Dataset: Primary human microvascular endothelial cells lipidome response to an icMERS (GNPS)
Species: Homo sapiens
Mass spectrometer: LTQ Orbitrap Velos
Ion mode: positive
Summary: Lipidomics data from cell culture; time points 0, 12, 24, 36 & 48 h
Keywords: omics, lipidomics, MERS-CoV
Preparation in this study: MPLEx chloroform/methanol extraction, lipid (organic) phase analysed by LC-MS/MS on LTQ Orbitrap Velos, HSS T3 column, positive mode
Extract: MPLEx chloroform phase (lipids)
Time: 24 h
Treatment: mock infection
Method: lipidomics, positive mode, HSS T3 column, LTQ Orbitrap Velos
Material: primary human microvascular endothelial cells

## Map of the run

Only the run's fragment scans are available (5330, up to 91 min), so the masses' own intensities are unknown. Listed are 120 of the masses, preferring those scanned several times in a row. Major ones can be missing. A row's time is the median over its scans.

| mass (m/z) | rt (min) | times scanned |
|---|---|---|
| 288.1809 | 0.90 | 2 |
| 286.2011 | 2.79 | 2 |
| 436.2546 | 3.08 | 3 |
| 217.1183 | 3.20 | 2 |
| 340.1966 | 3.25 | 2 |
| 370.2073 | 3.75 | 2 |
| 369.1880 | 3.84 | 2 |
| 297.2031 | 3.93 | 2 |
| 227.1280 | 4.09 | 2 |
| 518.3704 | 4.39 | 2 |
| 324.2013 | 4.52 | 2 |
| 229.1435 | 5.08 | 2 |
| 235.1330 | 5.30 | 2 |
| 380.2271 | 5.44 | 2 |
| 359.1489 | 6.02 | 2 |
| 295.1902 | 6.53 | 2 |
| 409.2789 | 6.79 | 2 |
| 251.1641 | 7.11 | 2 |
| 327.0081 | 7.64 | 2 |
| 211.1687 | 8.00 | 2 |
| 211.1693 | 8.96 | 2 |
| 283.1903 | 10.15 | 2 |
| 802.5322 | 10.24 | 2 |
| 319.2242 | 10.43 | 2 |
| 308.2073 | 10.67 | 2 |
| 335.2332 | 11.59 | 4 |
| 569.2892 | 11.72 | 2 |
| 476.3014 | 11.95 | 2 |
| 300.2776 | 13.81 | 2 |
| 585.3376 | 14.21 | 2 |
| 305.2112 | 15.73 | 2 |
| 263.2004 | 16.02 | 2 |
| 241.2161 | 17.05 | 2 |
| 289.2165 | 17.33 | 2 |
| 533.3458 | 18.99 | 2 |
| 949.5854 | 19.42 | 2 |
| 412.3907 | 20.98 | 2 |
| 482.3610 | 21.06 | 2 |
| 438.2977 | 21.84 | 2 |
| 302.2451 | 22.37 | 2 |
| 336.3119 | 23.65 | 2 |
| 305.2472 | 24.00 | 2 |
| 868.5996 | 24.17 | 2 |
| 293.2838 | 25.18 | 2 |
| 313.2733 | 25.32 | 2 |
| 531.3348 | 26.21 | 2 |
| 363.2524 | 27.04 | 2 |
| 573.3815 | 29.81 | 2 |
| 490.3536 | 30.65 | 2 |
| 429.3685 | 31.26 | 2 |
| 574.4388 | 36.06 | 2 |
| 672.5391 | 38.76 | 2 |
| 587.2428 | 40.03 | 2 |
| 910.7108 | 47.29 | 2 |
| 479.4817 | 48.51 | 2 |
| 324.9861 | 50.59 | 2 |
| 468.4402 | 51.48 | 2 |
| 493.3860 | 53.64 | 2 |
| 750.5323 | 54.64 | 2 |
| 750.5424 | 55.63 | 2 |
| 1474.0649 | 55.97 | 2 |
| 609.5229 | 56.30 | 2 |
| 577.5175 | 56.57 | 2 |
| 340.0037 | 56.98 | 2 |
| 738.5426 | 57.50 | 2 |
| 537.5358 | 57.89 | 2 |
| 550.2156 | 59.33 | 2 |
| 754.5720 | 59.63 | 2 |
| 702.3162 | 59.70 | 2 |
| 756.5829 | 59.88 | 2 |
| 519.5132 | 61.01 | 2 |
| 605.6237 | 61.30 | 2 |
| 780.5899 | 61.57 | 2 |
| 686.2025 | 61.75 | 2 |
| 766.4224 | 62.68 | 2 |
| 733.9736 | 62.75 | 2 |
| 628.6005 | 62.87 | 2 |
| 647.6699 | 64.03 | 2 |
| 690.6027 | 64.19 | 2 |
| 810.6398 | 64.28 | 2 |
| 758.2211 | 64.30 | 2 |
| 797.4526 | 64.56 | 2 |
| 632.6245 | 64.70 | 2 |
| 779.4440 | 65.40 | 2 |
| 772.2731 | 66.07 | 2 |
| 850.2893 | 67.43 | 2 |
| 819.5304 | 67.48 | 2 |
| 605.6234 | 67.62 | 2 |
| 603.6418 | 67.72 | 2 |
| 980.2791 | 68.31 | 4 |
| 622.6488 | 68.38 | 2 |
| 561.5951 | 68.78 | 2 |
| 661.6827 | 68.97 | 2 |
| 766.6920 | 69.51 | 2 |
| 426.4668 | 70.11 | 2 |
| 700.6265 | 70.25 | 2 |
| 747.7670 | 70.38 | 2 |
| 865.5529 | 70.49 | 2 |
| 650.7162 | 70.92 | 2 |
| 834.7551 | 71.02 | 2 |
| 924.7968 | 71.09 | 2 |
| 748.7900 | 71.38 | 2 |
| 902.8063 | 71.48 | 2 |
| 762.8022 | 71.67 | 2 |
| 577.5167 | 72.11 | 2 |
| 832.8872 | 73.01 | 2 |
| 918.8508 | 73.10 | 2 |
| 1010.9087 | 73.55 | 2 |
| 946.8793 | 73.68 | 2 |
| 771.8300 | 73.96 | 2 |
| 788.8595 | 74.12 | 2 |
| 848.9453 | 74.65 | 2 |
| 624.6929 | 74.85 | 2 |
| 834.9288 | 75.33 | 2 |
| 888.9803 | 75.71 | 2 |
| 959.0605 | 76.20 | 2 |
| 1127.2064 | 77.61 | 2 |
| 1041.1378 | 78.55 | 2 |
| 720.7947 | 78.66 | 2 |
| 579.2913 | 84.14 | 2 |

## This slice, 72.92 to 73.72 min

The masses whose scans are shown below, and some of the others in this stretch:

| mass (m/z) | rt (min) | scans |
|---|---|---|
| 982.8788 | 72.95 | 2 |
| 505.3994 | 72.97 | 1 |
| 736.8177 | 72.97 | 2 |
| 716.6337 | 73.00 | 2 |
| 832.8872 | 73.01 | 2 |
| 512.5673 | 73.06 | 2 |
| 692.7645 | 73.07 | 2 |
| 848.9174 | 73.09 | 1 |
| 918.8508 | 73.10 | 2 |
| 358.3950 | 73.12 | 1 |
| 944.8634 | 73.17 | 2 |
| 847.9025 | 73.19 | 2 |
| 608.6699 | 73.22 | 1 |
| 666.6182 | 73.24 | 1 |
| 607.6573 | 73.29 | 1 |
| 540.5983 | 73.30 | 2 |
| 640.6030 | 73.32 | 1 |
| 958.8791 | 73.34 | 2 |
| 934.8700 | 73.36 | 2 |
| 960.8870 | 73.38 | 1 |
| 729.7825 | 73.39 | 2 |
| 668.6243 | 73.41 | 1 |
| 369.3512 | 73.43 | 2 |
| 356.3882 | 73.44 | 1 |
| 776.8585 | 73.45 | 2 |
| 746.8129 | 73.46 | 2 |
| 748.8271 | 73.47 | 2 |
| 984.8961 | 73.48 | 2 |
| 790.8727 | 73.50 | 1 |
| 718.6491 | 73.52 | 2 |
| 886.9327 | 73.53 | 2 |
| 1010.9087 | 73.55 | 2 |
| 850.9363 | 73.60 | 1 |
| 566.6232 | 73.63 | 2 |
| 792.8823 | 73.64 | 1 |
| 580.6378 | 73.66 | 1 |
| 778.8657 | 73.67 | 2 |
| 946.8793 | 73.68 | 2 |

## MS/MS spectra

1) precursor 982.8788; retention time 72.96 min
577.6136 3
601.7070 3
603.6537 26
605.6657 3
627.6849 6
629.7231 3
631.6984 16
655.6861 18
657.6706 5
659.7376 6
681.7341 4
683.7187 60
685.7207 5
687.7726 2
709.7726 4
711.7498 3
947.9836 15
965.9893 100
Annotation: Ion formula probably C63H116NO6+. A better scan would help confirm this.

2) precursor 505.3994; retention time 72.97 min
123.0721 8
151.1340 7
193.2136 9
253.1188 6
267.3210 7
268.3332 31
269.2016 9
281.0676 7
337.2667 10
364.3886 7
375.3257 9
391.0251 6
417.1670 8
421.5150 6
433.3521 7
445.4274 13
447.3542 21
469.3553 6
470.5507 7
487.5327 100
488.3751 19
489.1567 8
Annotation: Ion formula probably C30H53N2O4+. A better scan would help confirm this. Much of the strong signal is not assigned to this ion.

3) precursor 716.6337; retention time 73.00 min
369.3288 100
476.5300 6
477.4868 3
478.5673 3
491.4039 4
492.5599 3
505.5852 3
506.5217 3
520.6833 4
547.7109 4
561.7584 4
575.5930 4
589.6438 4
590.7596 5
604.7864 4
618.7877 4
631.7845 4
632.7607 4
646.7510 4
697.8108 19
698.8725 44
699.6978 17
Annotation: Ion formula probably C49H82NO2+. A better scan would help confirm this. Much of the strong signal is not assigned to this ion.

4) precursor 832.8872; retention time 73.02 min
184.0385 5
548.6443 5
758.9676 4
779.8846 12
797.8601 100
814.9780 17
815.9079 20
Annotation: Ion formula probably C56H114NO2+. A better scan would help confirm this.

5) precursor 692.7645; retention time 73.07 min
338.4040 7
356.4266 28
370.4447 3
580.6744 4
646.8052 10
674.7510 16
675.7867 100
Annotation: Likely inorganic or metal-containing ion. Confidence 0.65.

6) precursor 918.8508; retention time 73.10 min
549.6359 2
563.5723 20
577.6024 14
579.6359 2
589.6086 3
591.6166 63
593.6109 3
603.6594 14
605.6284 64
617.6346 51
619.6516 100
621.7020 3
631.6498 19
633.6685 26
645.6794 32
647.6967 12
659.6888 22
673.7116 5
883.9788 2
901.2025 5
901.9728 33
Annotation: Ion formula C58H112NO6+; adduct and structure open. A better scan would help confirm this.

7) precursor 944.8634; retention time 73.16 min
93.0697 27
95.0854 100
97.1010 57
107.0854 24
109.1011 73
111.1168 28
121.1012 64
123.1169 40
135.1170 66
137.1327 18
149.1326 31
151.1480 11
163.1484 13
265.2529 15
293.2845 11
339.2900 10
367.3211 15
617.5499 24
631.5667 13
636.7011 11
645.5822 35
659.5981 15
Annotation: triacylglycerol; TG 57:3; C60H110O6; [M+NH4]+.
Assigned peaks:
m/z 659.5981 C43H79O4+
m/z 645.5822 C42H77O4+
m/z 636.7011 C43H90NO+
m/z 631.5667 C41H75O4+
m/z 617.5499 C40H73O4+
m/z 367.3211 C23H43O3+
m/z 339.2900 C21H39O3+
m/z 293.2845 C20H37O+
m/z 265.2529 C18H33O+
m/z 163.1484 C12H19+
m/z 151.1480 C11H19+
m/z 149.1326 C11H17+
m/z 137.1327 C10H17+
m/z 135.1170 C10H15+
m/z 123.1169 C9H15+
m/z 121.1012 C9H13+
m/z 111.1168 C8H15+
m/z 109.1011 C8H13+
m/z 107.0854 C8H11+
m/z 97.1010 C7H13+
m/z 95.0854 C7H11+
m/z 93.0697 C7H9+

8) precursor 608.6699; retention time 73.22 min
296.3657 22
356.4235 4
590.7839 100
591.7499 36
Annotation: Ion formula probably C41H86NO+.

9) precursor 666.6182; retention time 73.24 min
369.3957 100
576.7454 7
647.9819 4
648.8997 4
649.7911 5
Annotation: Ion formula C45H80NO2+; adduct and structure open. Confidence 0.94. Class: Steroids and steroid derivatives. A better scan would help confirm this.

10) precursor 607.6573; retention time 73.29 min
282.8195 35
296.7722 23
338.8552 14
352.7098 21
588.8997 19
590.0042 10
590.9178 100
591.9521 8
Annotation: Likely inorganic or metal-containing ion. Confidence 0.65.

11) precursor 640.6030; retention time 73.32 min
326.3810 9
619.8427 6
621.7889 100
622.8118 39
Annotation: Likely inorganic or metal-containing ion. Confidence 0.65.

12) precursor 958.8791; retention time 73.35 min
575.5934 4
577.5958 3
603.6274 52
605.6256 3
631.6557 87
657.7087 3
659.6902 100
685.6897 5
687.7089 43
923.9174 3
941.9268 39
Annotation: Ion formula probably C61H116NO6+.

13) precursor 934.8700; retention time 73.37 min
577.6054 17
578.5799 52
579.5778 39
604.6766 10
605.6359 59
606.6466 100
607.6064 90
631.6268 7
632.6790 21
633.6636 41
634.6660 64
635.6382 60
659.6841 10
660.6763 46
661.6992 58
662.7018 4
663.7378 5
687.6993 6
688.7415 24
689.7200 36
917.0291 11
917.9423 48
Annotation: Ion formula probably C59H114NO6+. The selected precursor is its M+2 isotope peak.

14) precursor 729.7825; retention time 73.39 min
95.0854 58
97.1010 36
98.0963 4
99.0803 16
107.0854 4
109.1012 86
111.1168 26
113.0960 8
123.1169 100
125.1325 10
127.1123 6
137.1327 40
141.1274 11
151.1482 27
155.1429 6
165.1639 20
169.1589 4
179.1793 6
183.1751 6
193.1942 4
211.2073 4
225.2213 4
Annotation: Formula candidates: C51H101O+ 0.68. Top candidate: [M+H]+ of C51H100O. If C51H101O+: fragment formulas: 183.1751 C12H23O+, 179.1793 C13H23+, 165.1639 C12H21+, 155.1429 C10H19O+, 151.1482 C11H19+, 141.1274 C9H17O+, 137.1327 C10H17+, 127.1123 C8H15O+, 125.1325 C9H17+, 123.1169 C9H15+, 113.0960 C7H13O+, 111.1168 C8H15+, 109.1012 C8H13+, 99.0803 C6H11O+, 97.1010 C7H13+, 95.0854 C7H11+.

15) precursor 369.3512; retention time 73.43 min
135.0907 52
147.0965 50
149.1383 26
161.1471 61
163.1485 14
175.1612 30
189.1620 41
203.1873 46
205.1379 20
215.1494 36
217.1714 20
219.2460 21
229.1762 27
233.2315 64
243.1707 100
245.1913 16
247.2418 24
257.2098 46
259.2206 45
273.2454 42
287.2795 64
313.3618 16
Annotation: Ion formula C27H45+; adduct and structure open. A better scan would help confirm this. Much of the strong signal is not assigned to this ion.

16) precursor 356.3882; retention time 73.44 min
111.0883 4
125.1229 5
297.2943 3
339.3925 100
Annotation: Ion formula C23H50NO+; adduct and structure open. A better scan would help confirm this.

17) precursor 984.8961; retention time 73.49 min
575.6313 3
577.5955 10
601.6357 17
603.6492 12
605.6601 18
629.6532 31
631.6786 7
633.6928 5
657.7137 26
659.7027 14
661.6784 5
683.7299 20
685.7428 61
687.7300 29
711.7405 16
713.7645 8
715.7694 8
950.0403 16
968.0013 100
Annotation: Ion formula probably C63H118NO6+.

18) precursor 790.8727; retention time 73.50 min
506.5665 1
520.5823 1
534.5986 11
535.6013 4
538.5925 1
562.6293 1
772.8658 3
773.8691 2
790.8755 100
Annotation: [M+H]+ of C54H111NO; a weak lead is N,N-dioctadecyloctadecan-1-amine oxide, CCCCCCCCCCCCCCCCCC[N+]([O-])(CCCCCCCCCCCCCCCCCC)CCCCCCCCCCCCCCCCCC or something close to it. Confidence 0.60.
Assigned peaks:
m/z 790.8755 C54H112NO+ (precursor)
m/z 772.8658 C54H110N+ (H2O lost)
m/z 562.6293 C39H80N+
m/z 538.5925 C36H76NO+
m/z 534.5986 C37H76N+
m/z 520.5823 C36H74N+
m/z 506.5665 C35H72N+

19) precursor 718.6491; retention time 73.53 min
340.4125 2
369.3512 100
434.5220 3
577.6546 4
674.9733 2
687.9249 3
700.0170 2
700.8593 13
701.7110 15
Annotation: [M+NH4]+ of CE 22:4, C49H80O2 (rule-based lipid annotation). Double-bond position and branching are not determined.
Assigned peaks:
m/z 369.3512 C27H45+

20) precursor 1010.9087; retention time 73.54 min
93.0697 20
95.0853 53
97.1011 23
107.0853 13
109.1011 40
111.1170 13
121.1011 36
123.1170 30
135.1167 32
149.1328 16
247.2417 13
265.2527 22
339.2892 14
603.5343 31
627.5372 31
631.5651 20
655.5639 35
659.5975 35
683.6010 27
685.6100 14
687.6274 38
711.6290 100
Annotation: Lipid: TG 62:5 (C65H116O6, [M+NH4]+). Only the total of carbons and double bonds is known.
Assigned peaks:
m/z 711.6290 C47H83O4+
m/z 687.6274 C45H83O4+
m/z 659.5975 C43H79O4+
m/z 655.5639 C43H75O4+
m/z 631.5651 C41H75O4+
m/z 627.5372 C41H71O4+
m/z 603.5343 C39H71O4+
m/z 339.2892 C21H39O3+
m/z 265.2527 C18H33O+
m/z 247.2417 C18H31+
m/z 149.1328 C11H17+
m/z 135.1167 C10H15+
m/z 123.1170 C9H15+
m/z 121.1011 C9H13+
m/z 111.1170 C8H15+
m/z 109.1011 C8H13+
m/z 107.0853 C8H11+
m/z 97.1011 C7H13+
m/z 95.0853 C7H11+
m/z 93.0697 C7H9+

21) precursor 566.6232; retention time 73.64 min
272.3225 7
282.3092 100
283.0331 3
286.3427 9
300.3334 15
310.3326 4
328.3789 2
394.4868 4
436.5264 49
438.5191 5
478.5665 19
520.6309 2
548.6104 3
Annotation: Ion formula C38H80NO+; adduct and structure open. A better scan would help confirm this. Much of the strong signal is not assigned to this ion.

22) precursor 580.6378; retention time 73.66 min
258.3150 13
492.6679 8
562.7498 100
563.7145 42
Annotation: Likely inorganic or metal-containing ion. Confidence 0.65.

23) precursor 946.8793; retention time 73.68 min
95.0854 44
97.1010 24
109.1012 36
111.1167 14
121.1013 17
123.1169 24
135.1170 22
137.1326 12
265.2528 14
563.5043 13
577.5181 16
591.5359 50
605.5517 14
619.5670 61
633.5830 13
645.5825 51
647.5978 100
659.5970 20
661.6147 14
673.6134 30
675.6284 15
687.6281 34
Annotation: triacylglycerol; TG 57:2; C60H112O6; [M+NH4]+. Sum composition; the individual chains are not resolved.
Assigned peaks:
m/z 687.6281 C45H83O4+
m/z 675.6284 C44H83O4+
m/z 673.6134 C44H81O4+
m/z 661.6147 C43H81O4+
m/z 659.5970 C43H79O4+
m/z 647.5978 C42H79O4+
m/z 645.5825 C42H77O4+
m/z 633.5830 C41H77O4+
m/z 619.5670 C40H75O4+
m/z 605.5517 C39H73O4+
m/z 591.5359 C38H71O4+
m/z 577.5181 C37H69O4+
m/z 563.5043 C36H67O4+
m/z 265.2528 C18H33O+
m/z 137.1326 C10H17+
m/z 135.1170 C10H15+
m/z 123.1169 C9H15+
m/z 121.1013 C9H13+
m/z 111.1167 C8H15+
m/z 109.1012 C8H13+
m/z 97.1010 C7H13+
m/z 95.0854 C7H11+

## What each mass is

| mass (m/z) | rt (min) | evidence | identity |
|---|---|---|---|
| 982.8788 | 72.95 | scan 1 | tentatively C63H116NO6+ |
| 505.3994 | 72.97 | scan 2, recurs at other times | tentatively C30H53N2O4+ (the spectrum may be mixed) (perhaps background, or a peak's tail) |
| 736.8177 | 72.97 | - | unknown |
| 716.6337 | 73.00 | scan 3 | tentatively C49H82NO2+ (the spectrum may be mixed) |
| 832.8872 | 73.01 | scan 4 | tentatively C56H114NO2+ |
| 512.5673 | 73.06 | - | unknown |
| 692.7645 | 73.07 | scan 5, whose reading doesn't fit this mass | unknown |
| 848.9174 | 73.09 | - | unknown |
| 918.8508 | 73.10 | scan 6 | probably C58H112NO6+ |
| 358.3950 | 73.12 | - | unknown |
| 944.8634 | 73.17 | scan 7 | TG 57:3, C60H110O6 [M+NH4]+ |
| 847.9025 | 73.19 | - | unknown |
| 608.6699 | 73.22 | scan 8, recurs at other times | tentatively C41H86NO+ (perhaps background, or a peak's tail) |
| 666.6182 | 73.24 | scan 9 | probably C45H80NO2+ |
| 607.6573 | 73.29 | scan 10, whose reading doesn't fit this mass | unknown |
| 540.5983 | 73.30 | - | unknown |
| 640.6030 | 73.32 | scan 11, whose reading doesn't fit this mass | unknown |
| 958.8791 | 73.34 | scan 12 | tentatively C61H116NO6+ |
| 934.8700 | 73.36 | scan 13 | perhaps an isotope peak of C59H114NO6+ |
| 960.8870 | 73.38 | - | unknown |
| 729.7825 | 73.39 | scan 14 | unknown |
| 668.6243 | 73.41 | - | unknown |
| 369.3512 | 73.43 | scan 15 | probably C27H45+ (the spectrum may be mixed) |
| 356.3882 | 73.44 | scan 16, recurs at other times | probably C23H50NO+ (perhaps background, or a peak's tail) |
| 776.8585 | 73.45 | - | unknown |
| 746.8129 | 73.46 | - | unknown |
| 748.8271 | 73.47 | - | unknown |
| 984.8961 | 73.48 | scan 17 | tentatively C63H118NO6+ |
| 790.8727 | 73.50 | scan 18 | tentatively N,N-dioctadecyloctadecan-1-amine oxide or an isomer, C54H111NO [M+H]+, usually a lab contaminant |
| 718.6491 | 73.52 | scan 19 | CE 22:4, C49H80O2 [M+NH4]+ |
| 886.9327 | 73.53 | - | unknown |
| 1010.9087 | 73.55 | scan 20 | TG 62:5, C65H116O6 [M+NH4]+ |
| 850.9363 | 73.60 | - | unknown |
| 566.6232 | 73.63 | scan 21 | probably C38H80NO+ (the spectrum may be mixed) |
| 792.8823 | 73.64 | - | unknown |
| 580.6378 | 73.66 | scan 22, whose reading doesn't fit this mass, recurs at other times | unknown (perhaps background, or a peak's tail) |
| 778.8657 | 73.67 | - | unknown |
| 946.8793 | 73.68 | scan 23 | TG 57:2, C60H112O6 [M+NH4]+ |